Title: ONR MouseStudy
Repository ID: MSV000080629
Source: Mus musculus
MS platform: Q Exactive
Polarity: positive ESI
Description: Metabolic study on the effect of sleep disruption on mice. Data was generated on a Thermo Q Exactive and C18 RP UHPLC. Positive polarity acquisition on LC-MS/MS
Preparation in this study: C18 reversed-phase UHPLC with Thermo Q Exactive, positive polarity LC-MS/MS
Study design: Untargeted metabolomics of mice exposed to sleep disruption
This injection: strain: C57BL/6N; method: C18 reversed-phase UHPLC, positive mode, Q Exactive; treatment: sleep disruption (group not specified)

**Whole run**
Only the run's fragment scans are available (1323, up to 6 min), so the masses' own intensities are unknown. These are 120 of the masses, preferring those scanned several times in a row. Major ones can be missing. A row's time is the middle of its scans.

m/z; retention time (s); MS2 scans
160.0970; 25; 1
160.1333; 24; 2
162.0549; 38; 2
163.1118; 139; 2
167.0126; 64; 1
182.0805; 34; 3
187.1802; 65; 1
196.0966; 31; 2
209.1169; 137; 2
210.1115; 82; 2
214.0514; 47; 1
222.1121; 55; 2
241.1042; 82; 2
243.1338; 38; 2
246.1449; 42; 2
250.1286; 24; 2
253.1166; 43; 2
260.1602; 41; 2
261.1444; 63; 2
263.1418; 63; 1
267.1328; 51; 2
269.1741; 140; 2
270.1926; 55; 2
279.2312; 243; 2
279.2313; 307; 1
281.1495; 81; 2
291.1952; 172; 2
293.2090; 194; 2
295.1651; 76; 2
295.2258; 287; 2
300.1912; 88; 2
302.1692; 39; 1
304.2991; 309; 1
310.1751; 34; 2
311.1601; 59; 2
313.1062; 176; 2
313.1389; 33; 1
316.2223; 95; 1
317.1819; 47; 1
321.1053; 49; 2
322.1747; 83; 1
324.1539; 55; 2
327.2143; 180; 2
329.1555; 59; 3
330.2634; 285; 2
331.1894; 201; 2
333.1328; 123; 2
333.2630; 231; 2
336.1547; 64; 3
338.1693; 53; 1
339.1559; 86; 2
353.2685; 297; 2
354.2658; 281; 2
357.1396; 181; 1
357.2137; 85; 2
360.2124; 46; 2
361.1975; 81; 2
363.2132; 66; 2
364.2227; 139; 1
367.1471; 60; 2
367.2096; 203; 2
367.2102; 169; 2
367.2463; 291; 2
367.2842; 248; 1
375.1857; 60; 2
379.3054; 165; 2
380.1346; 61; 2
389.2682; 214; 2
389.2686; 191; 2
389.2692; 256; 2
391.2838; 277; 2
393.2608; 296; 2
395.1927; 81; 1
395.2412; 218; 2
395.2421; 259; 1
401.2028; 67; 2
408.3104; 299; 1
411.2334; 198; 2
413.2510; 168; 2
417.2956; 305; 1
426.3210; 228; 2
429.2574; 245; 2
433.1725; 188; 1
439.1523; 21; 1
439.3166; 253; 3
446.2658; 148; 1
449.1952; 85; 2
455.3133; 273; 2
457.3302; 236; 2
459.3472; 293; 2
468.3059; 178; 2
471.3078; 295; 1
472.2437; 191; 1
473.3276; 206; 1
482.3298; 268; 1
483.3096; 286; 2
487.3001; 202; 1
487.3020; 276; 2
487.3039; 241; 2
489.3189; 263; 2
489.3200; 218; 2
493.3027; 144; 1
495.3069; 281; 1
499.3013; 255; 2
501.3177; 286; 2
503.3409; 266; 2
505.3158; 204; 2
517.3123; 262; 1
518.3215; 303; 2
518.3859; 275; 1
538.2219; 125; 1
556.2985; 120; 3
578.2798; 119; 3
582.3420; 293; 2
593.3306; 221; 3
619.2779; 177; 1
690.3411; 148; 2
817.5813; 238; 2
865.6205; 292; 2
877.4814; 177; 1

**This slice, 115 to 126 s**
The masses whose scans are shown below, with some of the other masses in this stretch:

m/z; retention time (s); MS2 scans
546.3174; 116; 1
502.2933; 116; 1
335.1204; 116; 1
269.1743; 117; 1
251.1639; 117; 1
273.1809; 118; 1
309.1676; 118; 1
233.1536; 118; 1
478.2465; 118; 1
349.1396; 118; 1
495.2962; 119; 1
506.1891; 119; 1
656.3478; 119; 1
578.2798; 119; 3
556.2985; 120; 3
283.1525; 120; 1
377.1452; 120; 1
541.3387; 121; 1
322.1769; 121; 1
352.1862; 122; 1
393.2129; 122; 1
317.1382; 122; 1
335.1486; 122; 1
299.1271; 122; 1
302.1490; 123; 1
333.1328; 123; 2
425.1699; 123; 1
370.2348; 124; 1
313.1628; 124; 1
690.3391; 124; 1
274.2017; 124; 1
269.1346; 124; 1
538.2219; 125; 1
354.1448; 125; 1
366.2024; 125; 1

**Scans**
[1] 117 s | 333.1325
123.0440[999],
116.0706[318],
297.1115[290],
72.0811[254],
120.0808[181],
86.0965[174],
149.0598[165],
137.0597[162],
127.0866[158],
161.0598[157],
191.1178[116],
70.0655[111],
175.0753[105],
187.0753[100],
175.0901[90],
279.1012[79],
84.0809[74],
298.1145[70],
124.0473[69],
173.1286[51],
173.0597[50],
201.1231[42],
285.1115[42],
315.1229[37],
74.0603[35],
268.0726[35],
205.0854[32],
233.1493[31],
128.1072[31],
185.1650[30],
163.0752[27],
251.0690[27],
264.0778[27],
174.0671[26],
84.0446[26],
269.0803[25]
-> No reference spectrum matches. No confident formula. Mass differences fit 2 H2O to 297.1115, C6H10O4 to 187.0753. Fragments with one fitting formula: 120.0808 C8H10N+, 116.0706 C5H10NO2+, 86.0965 C5H12N+, 84.0809 C5H10N+, 72.0811 C4H10N+, 70.0655 C4H8N+.

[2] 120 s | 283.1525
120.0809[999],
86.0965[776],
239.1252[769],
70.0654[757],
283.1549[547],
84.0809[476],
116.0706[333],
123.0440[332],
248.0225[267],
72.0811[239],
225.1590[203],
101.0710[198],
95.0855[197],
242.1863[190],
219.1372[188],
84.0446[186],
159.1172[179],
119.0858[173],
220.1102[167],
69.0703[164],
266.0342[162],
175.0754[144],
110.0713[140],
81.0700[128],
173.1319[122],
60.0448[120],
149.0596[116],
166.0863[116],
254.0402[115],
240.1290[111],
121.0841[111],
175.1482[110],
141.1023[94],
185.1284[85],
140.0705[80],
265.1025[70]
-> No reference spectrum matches. No confident formula. Mass differences fit CH2O2 + H2O to 219.1372. Fragments with one fitting formula: 159.1172 C12H15+, 120.0809 C8H10N+, 119.0858 C9H11+, 116.0706 C5H10NO2+, 101.0710 C4H9N2O+, 95.0855 C7H11+, 86.0965 C5H12N+, 84.0809 C5H10N+, 84.0446 C4H6NO+, 81.0700 C6H9+, 72.0811 C4H10N+, 70.0654 C4H8N+, 69.0703 C5H9+, 60.0448 C2H6NO+.

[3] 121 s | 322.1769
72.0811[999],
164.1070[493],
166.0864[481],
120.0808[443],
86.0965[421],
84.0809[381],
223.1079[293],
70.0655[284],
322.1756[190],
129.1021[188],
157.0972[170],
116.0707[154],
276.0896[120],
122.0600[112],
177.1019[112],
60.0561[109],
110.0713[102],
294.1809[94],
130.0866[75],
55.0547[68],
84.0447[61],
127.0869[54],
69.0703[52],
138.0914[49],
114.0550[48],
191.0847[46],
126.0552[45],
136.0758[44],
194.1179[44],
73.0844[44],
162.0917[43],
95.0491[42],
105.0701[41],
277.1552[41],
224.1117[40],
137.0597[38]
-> Ion C16H24N3O4+, likely [M+H]+ of C16H23N3O4; structure open. A better scan would help confirm this. (p = 0.80).
Peak assignments: 322.1756 C16H24N3O4+ (precursor); 294.1809 C15H24N3O3+ loss of CO; 277.1552 C15H21N2O3+ loss of CH3NO; 223.1079 C11H15N2O3+ loss of C5H9NO; 194.1179 C11H16NO2+ loss of C5H8N2O2; 191.0847 C15H11+; 177.1019 C10H13N2O+ loss of C6H11NO3; 166.0864 C9H12NO2+ loss of C7H12N2O2; 164.1070 C10H14NO+ loss of C6H10N2O3; 162.0917 C10H12NO+ loss of C6H12N2O3; 157.0972 C7H13N2O2+ loss of C9H11NO2; 138.0914 C8H12NO+ loss of C8H12N2O3; 136.0758 C8H10NO+ loss of C8H14N2O3; 130.0866 C6H12NO2+ loss of C10H12N2O2; 129.1021 C6H13N2O+ loss of C10H11NO3; 127.0869 C6H11N2O+ loss of C10H13NO3; 126.0552 C6H8NO2+ loss of C10H16N2O2; 122.0600 C7H8NO+; 120.0808 C8H10N+; 116.0707 C5H10NO2+; 114.0550 C5H8NO2+; 110.0713 C5H8N3+; 105.0701 C8H9+; 95.0491 C6H7O+; 86.0965 C5H12N+; 84.0809 C5H10N+; 84.0447 C4H6NO+; 72.0811 C4H10N+; 70.0655 C4H8N+; 69.0703 C5H9+; 55.0547 C4H7+

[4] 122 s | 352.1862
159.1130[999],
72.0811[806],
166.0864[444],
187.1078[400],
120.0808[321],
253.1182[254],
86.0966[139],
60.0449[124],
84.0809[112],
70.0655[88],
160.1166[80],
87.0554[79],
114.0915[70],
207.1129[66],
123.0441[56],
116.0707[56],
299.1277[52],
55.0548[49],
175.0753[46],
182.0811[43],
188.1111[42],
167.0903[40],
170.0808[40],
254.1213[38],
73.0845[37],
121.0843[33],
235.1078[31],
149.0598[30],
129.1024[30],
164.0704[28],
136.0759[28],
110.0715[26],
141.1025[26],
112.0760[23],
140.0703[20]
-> Tentatively Val-Ser-Phe, CC(C)C(N)C(=O)NC(CO)C(=O)NC(Cc1ccccc1)C(=O)O or a related isomer (C17H25N3O5, [M+H]+). (p = 0.68).
Peak assignments: 253.1182 C12H17N2O4+ loss of C5H9NO; 207.1129 C11H15N2O2+ loss of C6H11NO3; 187.1078 C8H15N2O3+ loss of C9H11NO2; 182.0811 C9H12NO3+ loss of C8H14N2O2; 175.0753 C11H11O2+ loss of C6H15N3O3; 166.0864 C9H12NO2+ loss of C8H14N2O3; 159.1130 C7H15N2O2+ loss of C10H11NO3; 123.0441 C7H7O2+; 120.0808 C8H10N+; 116.0707 C5H10NO2+; 114.0915 C6H12NO+; 87.0554 C3H7N2O+; 86.0966 C5H12N+; 84.0809 C5H10N+; 72.0811 C4H10N+; 70.0655 C4H8N+; 60.0449 C2H6NO+; 55.0548 C4H7+

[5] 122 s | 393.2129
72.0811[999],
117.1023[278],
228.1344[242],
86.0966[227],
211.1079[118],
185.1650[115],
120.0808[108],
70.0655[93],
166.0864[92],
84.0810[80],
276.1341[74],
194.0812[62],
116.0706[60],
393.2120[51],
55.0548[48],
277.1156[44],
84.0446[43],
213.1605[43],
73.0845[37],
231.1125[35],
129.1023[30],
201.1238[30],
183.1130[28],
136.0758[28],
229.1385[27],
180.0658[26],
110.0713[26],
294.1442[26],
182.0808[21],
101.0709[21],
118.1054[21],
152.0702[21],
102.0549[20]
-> Likely Val-Gln-Phe, CC(C)C(N)C(=O)NC(CCC(N)=O)C(=O)NC(Cc1ccccc1)C(=O)O or a close isomer (C19H28N4O5, [M+H]+). (p = 0.74).
Peak assignments: 393.2120 C19H29N4O5+ (precursor); 276.1341 C14H18N3O3+ loss of C5H11NO2; 228.1344 C10H18N3O3+ loss of C9H11NO2; 213.1605 C11H21N2O2+ loss of C8H8N2O3; 211.1079 C10H15N2O3+ loss of C9H14N2O2; 194.0812 C10H12NO3+ loss of C9H17N3O2; 185.1650 C10H21N2O+; 166.0864 C9H12NO2+; 120.0808 C8H10N+; 117.1023 C5H13N2O+; 116.0706 C5H10NO2+; 86.0966 C5H12N+; 84.0810 C5H10N+; 84.0446 C4H6NO+; 72.0811 C4H10N+; 70.0655 C4H8N+; 55.0548 C4H7+

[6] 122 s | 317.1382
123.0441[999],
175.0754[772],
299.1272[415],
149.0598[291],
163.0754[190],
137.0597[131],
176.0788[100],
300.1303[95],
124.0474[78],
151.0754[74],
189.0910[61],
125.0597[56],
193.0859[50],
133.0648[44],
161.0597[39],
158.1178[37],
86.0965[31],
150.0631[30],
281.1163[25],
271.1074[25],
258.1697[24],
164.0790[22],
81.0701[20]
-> Ion formula C18H21O5+; adduct and structure open. (p = 1.00).
Peak assignments: 299.1272 C18H19O4+ loss of H2O; 193.0859 C11H13O3+ loss of C7H8O2; 189.0910 C12H13O2+ loss of C6H8O3; 175.0754 C11H11O2+ loss of C7H10O3; 163.0754 C10H11O2+ loss of C8H10O3; 151.0754 C9H11O2+ loss of C9H10O3; 149.0598 C9H9O2+ loss of C9H12O3; 137.0597 C8H9O2+ loss of C10H12O3; 133.0648 C9H9O+ loss of C9H12O4; 125.0597 C7H9O2+ loss of C11H12O3; 123.0441 C7H7O2+ loss of C11H14O3

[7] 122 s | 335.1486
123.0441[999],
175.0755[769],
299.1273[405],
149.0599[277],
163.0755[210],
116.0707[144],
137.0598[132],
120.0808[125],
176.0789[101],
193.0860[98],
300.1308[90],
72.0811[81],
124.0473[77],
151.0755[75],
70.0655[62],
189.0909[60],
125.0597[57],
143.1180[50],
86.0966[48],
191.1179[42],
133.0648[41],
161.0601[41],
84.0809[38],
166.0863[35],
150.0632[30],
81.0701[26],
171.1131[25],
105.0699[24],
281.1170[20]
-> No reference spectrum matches. No confident formula. Mass differences fit 2 H2O to 299.1273. Fragments with one fitting formula: 120.0808 C8H10N+, 116.0707 C5H10NO2+, 72.0811 C4H10N+, 70.0655 C4H8N+.

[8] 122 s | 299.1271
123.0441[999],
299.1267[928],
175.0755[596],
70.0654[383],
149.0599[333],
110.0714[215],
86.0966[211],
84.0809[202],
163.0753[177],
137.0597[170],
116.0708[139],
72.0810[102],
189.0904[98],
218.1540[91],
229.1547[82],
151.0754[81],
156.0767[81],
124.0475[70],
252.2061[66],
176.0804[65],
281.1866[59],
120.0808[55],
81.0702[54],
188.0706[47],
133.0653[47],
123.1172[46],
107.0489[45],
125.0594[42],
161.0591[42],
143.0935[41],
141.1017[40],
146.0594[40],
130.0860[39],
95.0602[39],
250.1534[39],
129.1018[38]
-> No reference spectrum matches. No confident formula. Fragments with one fitting formula: 120.0808 C8H10N+, 116.0708 C5H10NO2+, 86.0966 C5H12N+, 84.0809 C5H10N+, 81.0702 C6H9+, 72.0810 C4H10N+, 70.0654 C4H8N+.

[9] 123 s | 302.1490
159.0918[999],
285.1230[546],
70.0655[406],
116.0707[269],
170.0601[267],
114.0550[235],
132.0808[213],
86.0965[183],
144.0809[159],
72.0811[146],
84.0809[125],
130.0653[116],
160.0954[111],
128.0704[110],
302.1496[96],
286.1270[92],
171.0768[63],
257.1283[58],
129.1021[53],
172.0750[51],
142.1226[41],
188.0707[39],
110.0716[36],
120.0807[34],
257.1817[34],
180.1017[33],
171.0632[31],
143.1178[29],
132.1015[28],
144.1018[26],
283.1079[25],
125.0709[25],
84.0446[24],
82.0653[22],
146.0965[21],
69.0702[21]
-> [M+H]+ of C16H19N3O3: trp-pro, NC(Cc1c[nH]c2ccccc12)C(=O)N1CCCC1C(=O)O, or an isomer much like it. (p = 0.90). Class: Carboxylic acids and derivatives.
Peak assignments: 302.1496 C16H20N3O3+ (precursor); 285.1230 C16H17N2O3+ loss of NH3; 257.1283 C15H17N2O2+ loss of CH3NO; 172.0750 C11H10NO+ loss of C5H10N2O2; 171.0768 C7H11N2O3+ loss of C9H9N; 170.0601 C11H8NO+ loss of C5H12N2O2; 159.0918 C10H11N2+ loss of C6H9NO3; 144.0809 C10H10N+ loss of C6H10N2O3; 142.1226 C8H16NO+ loss of C8H4N2O2; 132.0808 C9H10N+ loss of C7H10N2O3; 130.0653 C9H8N+ loss of C7H12N2O3; 129.1021 C6H13N2O+ loss of C10H7NO2; 128.0704 C6H10NO2+ loss of C10H10N2O; 116.0707 C5H10NO2+ loss of C11H10N2O; 114.0550 C5H8NO2+ loss of C11H12N2O; 86.0965 C5H12N+; 84.0809 C5H10N+; 72.0811 C4H10N+; 70.0655 C4H8N+

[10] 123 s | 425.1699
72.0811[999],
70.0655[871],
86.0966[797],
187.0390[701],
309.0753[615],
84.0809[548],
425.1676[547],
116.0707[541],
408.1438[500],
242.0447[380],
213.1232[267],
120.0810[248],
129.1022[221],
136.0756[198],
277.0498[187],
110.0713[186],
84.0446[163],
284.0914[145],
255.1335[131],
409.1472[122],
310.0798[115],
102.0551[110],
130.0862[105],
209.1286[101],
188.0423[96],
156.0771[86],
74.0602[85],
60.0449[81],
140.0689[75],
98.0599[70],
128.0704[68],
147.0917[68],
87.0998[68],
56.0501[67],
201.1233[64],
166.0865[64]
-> Ion C23H25N2O6+, likely [M+H]+ of C23H24N2O6; structure open. A better scan would help confirm this. (p = 0.78).
Peak assignments: 425.1676 C23H25N2O6+ (precursor); 408.1438 C23H22NO6+ loss of NH3; 309.0753 C18H13O5+ loss of C5H12N2O; 284.0914 C16H14NO4+ loss of C7H11NO2; 277.0498 C17H9O4+ loss of C6H16N2O2; 255.1335 C12H19N2O4+ loss of C11H6O2; 242.0447 C13H8NO4+ loss of C10H17NO2; 213.1232 C10H17N2O3+; 209.1286 C11H17N2O2+; 201.1233 C9H17N2O3+; 187.0390 C11H7O3+; 166.0865 C9H12NO2+; 147.0917 C9H11N2+; 136.0756 C8H10NO+; 130.0862 C6H12NO2+; 129.1022 C6H13N2O+; 128.0704 C6H10NO2+; 120.0810 C8H10N+; 116.0707 C5H10NO2+; 102.0551 C4H8NO2+; 98.0599 C5H8NO+; 86.0966 C5H12N+; 84.0809 C5H10N+; 84.0446 C4H6NO+; 74.0602 C3H8NO+; 72.0811 C4H10N+; 70.0655 C4H8N+; 60.0449 C2H6NO+; 56.0501 C3H6N+

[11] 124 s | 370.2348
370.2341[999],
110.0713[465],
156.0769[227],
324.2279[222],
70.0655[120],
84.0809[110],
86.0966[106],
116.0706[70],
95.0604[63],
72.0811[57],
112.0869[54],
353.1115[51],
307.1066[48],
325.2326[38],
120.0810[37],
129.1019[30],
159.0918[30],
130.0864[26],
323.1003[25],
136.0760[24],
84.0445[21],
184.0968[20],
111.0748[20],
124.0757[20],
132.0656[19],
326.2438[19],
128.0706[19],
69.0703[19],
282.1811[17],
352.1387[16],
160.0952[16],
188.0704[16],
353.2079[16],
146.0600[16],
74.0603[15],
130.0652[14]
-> Tentative composition C18H32N3O5+. A better scan would help confirm this. (p = 0.79).
Peak assignments: 370.2341 C18H32N3O5+ (precursor); 326.2438 C17H32N3O3+ loss of CO2; 324.2279 C17H30N3O3+ loss of CH2O2; 184.0968 C9H14NO3+ loss of C9H18N2O2; 159.0918 C10H11N2+; 156.0769 C6H10N3O2+; 136.0760 C8H10NO+; 132.0656 C5H10NO3+; 130.0864 C6H12NO2+; 129.1019 C6H13N2O+; 128.0706 C6H10NO2+; 124.0757 C7H10NO+; 120.0810 C8H10N+; 116.0706 C5H10NO2+; 112.0869 C5H10N3+; 110.0713 C5H8N3+; 95.0604 C5H7N2+; 86.0966 C5H12N+; 84.0809 C5H10N+; 84.0445 C4H6NO+; 72.0811 C4H10N+; 70.0655 C4H8N+

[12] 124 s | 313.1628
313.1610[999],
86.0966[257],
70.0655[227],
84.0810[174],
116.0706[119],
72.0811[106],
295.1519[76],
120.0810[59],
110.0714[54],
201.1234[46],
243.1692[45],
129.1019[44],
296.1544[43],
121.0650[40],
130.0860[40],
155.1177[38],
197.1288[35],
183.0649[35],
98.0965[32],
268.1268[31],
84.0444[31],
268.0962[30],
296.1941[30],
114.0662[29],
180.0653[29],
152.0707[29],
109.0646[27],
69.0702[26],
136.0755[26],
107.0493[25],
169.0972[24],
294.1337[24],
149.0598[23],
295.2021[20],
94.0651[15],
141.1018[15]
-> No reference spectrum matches. No confident formula. Mass differences fit H2O to 295.1519. Fragments with one fitting formula: 120.0810 C8H10N+, 116.0706 C5H10NO2+, 98.0965 C6H12N+, 94.0651 C6H8N+, 86.0966 C5H12N+, 84.0810 C5H10N+, 84.0444 C4H6NO+, 72.0811 C4H10N+, 70.0655 C4H8N+, 69.0702 C5H9+.

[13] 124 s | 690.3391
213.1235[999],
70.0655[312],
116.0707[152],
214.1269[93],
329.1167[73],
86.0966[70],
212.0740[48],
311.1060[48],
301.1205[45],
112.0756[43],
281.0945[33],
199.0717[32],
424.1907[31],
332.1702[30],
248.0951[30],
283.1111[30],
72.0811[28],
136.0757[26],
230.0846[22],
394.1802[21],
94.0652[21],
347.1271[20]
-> Ion C30H52N5O11S+, likely [M+H]+ of C30H51N5O11S; structure open. (p = 0.88).
Possible structures for C30H51N5O11S [M+H]+ (probability): CSCCC(NCC(=O)C(O)C(O)C(O)CO)C(=O)NC(C)C(=O)NC(CC(C)C)C(=O)N1CCCC1C(=O)N1CCCC1C(=O)O (in silico): 0.20; something else: 0.80
Peak assignments: 213.1235 C10H17N2O3+; 212.0740 C10H14NO2S+; 116.0707 C5H10NO2+; 112.0756 C6H10NO+; 86.0966 C5H12N+; 70.0655 C4H8N+

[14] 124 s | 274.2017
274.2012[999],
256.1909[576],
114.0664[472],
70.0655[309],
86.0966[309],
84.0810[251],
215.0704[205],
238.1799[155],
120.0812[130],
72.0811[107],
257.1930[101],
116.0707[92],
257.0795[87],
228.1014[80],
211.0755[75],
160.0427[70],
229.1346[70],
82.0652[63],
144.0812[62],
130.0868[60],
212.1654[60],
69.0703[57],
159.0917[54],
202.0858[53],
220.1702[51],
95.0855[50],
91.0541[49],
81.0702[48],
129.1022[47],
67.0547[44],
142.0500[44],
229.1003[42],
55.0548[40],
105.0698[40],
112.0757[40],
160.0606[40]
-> Ion C14H28NO4+, likely [M+H]+ of C14H27NO4; structure open. (p = 0.74).
Peak assignments: 274.2012 C14H28NO4+ (precursor); 256.1909 C14H26NO3+ loss of H2O; 238.1799 C14H24NO2+ loss of 2 H2O; 220.1702 C14H22NO+ loss of 3 H2O; 212.1654 C12H22NO2+ loss of C2H6O2; 160.0606 C6H10NO4+ loss of C8H18; 144.0812 C10H10N+; 142.0500 C6H8NO3+; 130.0868 C6H12NO2+ loss of C8H16O2; 120.0812 C8H10N+; 112.0757 C6H10NO+ loss of C8H18O3; 105.0698 C8H9+; 95.0855 C7H11+ loss of C7H17NO4; 91.0541 C7H7+; 86.0966 C5H12N+ loss of C9H16O4; 84.0810 C5H10N+ loss of C9H18O4; 82.0652 C5H8N+ loss of C9H20O4; 81.0702 C6H9+ loss of C8H19NO4; 72.0811 C4H10N+; 70.0655 C4H8N+; 69.0703 C5H9+; 67.0547 C5H7+; 55.0548 C4H7+

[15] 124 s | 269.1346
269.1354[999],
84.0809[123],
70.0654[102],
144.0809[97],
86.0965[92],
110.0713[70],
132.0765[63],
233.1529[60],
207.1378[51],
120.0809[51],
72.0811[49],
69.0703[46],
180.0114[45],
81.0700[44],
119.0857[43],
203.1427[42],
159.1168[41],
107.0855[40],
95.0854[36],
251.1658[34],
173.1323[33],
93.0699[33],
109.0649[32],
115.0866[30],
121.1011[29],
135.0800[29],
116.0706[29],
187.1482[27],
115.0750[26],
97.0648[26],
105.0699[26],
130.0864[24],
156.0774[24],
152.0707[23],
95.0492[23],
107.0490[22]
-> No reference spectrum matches. No confident formula. Fragments with one fitting formula: 159.1168 C12H15+, 119.0857 C9H11+, 116.0706 C5H10NO2+, 115.0866 C5H11N2O+, 107.0855 C8H11+, 105.0699 C8H9+, 95.0854 C7H11+, 93.0699 C7H9+, 81.0700 C6H9+, 72.0811 C4H10N+, 70.0654 C4H8N+, 69.0703 C5H9+.

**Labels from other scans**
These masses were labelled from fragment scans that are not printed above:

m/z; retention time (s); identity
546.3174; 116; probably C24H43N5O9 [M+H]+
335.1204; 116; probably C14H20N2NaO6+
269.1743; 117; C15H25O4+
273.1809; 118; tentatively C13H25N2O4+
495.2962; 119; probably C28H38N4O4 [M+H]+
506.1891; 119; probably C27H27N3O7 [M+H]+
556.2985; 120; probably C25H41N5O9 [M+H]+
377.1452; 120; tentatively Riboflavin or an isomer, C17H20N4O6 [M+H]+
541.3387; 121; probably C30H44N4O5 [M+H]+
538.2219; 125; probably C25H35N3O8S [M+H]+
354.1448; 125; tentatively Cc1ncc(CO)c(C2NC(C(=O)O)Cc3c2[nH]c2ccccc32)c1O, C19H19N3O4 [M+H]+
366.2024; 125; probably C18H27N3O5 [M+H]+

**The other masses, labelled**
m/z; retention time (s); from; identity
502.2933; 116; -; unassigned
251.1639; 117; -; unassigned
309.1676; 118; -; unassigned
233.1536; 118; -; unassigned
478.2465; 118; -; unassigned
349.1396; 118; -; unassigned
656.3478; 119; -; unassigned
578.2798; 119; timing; probably [M+Na]+ of the molecule that gives 556.2985 (C25H41N5O9)
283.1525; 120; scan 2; unassigned
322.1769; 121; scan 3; probably C16H23N3O4 [M+H]+
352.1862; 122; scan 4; tentatively Val-Ser-Phe or an isomer, C17H25N3O5 [M+H]+
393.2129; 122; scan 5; likely Val-Gln-Phe or an isomer, C19H28N4O5 [M+H]+
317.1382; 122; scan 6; C18H21O5+
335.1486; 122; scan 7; unassigned
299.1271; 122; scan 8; unassigned
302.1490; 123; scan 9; trp-pro or an isomer, C16H19N3O3 [M+H]+
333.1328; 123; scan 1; unassigned
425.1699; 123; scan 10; probably C23H24N2O6 [M+H]+
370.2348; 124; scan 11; tentatively C18H32N3O5+
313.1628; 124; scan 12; unassigned
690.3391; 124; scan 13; probably C30H51N5O11S [M+H]+
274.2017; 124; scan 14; probably C14H27NO4 [M+H]+
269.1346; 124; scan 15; unassigned

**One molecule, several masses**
- At 120 s, 2 masses probably come from one molecule, C25H41N5O9: 556.2985 [M+H]+ and 578.2798 [M+Na]+.